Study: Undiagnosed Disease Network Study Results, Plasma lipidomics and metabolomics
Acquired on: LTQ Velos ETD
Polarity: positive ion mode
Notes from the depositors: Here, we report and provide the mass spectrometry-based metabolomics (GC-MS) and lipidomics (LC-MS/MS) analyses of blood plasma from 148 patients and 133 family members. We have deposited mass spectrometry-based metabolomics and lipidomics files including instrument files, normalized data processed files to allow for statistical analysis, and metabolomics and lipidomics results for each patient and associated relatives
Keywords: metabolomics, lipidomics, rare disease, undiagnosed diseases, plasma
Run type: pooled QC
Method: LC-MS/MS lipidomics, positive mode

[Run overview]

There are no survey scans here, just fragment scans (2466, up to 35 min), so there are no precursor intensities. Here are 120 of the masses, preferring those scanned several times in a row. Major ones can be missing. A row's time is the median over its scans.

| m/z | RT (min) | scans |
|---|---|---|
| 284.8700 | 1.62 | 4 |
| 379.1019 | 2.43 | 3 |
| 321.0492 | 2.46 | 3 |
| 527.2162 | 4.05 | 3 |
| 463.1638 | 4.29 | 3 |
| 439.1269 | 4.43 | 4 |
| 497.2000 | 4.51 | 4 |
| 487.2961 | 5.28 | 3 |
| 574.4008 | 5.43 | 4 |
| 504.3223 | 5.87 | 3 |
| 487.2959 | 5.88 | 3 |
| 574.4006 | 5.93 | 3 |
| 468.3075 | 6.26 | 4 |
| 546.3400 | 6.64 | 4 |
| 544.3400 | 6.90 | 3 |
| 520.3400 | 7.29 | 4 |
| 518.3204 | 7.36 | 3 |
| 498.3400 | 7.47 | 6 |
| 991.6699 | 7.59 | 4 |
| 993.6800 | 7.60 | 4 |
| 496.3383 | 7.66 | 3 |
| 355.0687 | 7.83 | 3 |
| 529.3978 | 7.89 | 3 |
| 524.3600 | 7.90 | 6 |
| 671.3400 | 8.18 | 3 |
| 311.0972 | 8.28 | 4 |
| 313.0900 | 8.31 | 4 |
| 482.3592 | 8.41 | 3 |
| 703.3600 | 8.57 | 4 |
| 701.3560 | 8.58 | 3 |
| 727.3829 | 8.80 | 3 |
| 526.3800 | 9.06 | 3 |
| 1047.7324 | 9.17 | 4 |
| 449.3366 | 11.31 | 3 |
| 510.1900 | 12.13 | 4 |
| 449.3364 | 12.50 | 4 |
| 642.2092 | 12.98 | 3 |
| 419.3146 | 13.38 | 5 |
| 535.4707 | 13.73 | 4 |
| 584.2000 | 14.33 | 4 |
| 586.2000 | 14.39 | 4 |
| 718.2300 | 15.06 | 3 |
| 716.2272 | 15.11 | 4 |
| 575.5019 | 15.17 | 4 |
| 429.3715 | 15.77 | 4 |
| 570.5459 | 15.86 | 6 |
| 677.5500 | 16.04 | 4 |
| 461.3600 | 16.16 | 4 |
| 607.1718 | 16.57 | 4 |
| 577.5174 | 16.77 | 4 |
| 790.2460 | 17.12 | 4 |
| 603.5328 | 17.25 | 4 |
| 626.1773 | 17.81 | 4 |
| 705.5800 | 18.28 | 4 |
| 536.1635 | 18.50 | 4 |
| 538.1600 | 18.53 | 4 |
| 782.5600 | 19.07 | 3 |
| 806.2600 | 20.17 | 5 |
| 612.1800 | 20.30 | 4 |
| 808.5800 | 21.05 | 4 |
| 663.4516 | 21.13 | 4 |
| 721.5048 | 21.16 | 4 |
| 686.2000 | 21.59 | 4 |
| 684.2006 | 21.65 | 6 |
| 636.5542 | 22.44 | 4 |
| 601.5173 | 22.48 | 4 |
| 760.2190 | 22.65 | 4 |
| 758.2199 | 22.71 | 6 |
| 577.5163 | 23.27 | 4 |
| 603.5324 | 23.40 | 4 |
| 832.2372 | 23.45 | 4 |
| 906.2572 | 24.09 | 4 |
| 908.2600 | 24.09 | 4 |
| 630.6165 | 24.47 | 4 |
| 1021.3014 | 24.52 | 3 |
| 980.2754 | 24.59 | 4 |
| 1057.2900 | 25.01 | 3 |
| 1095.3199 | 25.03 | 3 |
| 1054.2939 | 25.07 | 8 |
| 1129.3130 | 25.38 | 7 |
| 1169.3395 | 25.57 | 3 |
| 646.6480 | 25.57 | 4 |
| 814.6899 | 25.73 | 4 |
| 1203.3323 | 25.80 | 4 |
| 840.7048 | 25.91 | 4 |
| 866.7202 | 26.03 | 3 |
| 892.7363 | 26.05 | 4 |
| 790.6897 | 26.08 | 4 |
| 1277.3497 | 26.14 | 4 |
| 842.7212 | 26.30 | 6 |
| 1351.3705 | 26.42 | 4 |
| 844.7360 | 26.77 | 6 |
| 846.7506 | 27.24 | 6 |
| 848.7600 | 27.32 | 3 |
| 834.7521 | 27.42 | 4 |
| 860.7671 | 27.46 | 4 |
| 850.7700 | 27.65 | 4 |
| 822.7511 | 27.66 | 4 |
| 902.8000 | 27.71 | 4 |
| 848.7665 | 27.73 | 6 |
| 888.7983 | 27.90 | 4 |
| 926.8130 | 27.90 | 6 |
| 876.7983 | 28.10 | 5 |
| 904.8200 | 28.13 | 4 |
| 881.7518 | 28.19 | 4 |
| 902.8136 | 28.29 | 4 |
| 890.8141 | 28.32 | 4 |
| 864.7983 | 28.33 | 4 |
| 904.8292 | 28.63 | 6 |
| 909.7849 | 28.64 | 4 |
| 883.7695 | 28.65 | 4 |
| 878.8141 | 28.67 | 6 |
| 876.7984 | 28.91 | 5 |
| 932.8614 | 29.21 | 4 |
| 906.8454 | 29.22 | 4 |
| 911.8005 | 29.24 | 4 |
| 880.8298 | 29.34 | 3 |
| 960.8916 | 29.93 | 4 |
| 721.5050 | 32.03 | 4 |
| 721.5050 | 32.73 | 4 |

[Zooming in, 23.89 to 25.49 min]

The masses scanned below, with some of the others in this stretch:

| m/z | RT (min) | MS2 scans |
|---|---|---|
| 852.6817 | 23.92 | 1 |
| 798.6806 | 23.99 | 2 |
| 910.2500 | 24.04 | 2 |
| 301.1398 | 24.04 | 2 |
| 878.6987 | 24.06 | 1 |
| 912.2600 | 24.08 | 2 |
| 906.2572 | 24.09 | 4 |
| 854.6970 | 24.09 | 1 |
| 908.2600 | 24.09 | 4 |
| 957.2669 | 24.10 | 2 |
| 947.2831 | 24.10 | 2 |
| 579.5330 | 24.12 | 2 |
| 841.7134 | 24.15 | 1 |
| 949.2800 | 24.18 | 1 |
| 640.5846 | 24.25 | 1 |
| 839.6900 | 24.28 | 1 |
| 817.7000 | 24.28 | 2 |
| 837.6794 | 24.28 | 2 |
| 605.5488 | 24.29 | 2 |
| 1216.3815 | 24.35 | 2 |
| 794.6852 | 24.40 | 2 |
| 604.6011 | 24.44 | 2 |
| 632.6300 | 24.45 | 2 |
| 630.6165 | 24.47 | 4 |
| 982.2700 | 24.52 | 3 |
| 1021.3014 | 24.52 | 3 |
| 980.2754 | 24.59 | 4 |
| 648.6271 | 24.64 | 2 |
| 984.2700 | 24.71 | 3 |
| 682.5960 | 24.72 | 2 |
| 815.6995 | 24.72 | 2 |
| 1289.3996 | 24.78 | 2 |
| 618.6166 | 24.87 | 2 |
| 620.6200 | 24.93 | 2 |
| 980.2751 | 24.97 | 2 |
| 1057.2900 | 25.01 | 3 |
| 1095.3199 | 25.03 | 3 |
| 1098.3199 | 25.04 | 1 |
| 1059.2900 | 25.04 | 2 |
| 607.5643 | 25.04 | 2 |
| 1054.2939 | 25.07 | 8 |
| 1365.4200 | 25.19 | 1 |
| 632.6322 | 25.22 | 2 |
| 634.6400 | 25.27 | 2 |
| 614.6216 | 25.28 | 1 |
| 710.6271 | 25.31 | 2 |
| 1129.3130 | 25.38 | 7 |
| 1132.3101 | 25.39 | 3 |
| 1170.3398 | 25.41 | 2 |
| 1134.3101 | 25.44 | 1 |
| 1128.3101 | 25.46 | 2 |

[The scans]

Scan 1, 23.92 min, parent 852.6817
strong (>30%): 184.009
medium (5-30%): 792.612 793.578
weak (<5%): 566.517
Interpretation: Ion formula C50H95NO7P+; adduct and structure open. A better scan would help confirm this.

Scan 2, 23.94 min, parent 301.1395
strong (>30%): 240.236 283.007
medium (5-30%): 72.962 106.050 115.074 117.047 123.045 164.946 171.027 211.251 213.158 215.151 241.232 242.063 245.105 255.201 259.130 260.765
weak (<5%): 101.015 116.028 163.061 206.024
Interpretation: Losses from the precursor: C2H2O to 259.130. By mass alone: 106.050 C3H8NO3+.

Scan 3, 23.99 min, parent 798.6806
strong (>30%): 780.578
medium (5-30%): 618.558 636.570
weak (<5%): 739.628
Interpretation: Ion formula C47H92NO8+; adduct and structure open. A better scan would help confirm this.

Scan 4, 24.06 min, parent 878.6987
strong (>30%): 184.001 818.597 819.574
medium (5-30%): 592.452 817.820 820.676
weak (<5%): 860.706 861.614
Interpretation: Probably PC O-44:5, C52H96NO7P, as [M+H]+. A better scan would help confirm this. (p = 0.73)

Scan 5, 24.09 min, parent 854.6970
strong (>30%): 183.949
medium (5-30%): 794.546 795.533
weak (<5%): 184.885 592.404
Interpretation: Tentative composition C50H97NO7P+. A better scan would help confirm this. Some main peaks are unassigned, so the spectrum may be mixed.

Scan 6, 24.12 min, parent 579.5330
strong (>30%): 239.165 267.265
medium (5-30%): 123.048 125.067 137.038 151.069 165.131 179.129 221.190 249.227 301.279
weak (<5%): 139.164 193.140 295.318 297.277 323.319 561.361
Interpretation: Ion formula C37H71O4+; adduct and structure open. A better scan would help confirm this.

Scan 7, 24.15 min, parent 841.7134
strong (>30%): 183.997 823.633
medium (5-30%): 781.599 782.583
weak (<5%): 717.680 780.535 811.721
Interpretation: Tentative composition C49H98N2O6P+. A better scan would help confirm this. Some main peaks are unassigned, so the spectrum may be mixed.

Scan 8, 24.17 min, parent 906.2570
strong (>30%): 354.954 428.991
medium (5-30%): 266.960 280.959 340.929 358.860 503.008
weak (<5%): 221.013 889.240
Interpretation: Reads as siloxane background ion. A better scan would help confirm this. (p = 0.93)

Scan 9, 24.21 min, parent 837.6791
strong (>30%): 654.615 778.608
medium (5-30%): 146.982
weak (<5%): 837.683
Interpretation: Losses from the precursor: C3H9N to 778.608. Probably SM 42:1;O2, C47H95N2O6P, as [M+Na]+. (p = 0.83)

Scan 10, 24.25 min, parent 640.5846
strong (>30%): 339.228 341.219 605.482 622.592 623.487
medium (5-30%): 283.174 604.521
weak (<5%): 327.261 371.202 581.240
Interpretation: Tentative composition C39H78NO5+. Some main peaks are unassigned, so the spectrum may be mixed.

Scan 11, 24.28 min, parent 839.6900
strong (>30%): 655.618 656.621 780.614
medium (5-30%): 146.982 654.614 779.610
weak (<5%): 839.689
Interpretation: Tentatively the lipid SM 42:1;O2 (C47H95N2O6P, [M+Na]+). What was isolated is the M+2 isotope of that ion. (p = 0.52)

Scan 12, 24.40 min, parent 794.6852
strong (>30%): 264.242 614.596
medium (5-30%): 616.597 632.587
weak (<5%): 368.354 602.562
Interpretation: Ion formula C48H92NO7+; adduct and structure open. A better scan would help confirm this.

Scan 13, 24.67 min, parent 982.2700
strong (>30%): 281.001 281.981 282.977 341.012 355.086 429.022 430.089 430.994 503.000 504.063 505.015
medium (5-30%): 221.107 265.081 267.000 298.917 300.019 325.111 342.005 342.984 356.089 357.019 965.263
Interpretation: Reads as siloxane background ion. A better scan would help confirm this. (p = 0.92)

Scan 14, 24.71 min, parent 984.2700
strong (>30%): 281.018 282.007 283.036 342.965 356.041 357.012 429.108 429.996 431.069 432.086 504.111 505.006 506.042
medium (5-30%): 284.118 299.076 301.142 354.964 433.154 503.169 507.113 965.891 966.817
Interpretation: Reads as siloxane background ion. A better scan would help confirm this. (p = 0.93)

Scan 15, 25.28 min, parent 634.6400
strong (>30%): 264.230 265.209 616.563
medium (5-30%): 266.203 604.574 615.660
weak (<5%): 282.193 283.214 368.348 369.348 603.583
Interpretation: Tentative composition C42H82NO2+. What was isolated is the M+2 isotope of that ion.

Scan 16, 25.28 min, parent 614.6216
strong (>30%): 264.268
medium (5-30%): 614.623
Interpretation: Probably Cer 42:1;O2, C42H83NO3, as [M+H-2H2O]+. (p = 0.88)

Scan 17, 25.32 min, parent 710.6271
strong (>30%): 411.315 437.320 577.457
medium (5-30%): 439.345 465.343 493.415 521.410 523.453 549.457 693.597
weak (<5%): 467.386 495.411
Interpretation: Ion formula C43H84NO6+; adduct and structure open. A better scan would help confirm this. Some main peaks are unassigned, so the spectrum may be mixed.

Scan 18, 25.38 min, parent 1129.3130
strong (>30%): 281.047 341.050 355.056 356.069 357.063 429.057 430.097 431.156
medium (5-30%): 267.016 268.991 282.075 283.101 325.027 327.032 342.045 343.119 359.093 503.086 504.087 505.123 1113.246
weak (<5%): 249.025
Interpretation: Reads as siloxane background ion. A better scan would help confirm this. (p = 0.93)

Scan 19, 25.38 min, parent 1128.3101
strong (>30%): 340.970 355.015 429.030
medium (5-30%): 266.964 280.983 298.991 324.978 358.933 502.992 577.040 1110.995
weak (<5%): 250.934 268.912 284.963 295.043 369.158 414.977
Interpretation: Reads as siloxane background ion. A better scan would help confirm this. (p = 0.93)

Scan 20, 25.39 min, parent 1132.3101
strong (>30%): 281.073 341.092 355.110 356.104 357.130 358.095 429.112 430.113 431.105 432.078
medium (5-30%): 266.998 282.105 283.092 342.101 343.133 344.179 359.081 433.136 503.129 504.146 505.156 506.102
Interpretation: Reads as siloxane background ion. A better scan would help confirm this. (p = 0.93)

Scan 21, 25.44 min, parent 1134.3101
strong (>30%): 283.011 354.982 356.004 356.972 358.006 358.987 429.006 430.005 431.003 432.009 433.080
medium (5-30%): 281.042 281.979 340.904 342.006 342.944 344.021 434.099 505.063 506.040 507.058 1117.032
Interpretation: Reads as siloxane background ion. A better scan would help confirm this. (p = 0.93)

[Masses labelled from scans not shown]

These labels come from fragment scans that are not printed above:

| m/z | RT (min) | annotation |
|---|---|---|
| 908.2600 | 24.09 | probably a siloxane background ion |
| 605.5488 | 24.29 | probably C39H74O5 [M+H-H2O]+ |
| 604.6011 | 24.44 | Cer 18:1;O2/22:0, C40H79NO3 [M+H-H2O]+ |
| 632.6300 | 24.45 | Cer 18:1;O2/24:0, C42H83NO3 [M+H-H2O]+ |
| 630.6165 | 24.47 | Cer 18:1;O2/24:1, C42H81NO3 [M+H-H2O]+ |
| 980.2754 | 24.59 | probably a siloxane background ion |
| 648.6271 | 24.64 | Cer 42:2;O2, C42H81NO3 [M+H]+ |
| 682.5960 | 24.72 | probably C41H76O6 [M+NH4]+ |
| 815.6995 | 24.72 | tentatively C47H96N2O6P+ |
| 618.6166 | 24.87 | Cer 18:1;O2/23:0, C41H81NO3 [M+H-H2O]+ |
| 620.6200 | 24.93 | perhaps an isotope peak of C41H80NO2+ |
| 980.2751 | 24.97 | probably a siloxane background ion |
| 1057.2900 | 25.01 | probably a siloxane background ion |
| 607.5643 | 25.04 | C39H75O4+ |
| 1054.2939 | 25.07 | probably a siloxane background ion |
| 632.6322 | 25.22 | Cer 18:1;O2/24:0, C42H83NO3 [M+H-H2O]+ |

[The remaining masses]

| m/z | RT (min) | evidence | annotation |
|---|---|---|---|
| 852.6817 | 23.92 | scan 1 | probably C50H95NO7P+ |
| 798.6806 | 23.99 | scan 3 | probably C47H92NO8+ |
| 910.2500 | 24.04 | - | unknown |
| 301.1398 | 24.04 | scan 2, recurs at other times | unknown (perhaps background, or a peak's tail) |
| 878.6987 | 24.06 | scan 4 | likely PC O-44:5, C52H96NO7P [M+H]+ |
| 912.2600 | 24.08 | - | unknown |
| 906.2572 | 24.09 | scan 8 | probably a siloxane background ion |
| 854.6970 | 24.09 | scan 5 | tentatively C50H97NO7P+ (the spectrum may be mixed) |
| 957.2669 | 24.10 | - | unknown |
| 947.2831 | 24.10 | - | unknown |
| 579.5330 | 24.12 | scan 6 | probably C37H71O4+ |
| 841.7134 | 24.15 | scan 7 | tentatively C49H98N2O6P+ (the spectrum may be mixed) |
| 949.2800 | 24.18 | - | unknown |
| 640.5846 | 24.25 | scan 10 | tentatively C39H78NO5+ (the spectrum may be mixed) |
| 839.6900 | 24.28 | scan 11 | perhaps an isotope peak of C47H95N2NaO6P+ |
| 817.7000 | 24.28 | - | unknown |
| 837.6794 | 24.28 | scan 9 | likely SM 42:1;O2, C47H95N2O6P [M+Na]+ |
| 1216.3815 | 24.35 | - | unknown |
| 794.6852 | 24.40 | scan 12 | probably C48H92NO7+ |
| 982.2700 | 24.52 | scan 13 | probably a siloxane background ion |
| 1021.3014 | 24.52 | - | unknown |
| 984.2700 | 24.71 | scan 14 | probably a siloxane background ion |
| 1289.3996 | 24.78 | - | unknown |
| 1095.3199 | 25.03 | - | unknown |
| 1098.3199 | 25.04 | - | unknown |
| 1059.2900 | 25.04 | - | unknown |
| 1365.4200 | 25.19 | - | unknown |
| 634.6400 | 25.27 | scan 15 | perhaps an isotope peak of C42H82NO2+ |
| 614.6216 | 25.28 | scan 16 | likely Cer 42:1;O2, C42H83NO3 [M+H-2H2O]+ |
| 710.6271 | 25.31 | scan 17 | probably C43H84NO6+ (the spectrum may be mixed) |
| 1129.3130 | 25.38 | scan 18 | probably a siloxane background ion |
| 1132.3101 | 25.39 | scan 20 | probably a siloxane background ion |
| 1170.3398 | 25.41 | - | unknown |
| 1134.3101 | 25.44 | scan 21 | probably a siloxane background ion |
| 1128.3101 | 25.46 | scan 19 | probably a siloxane background ion |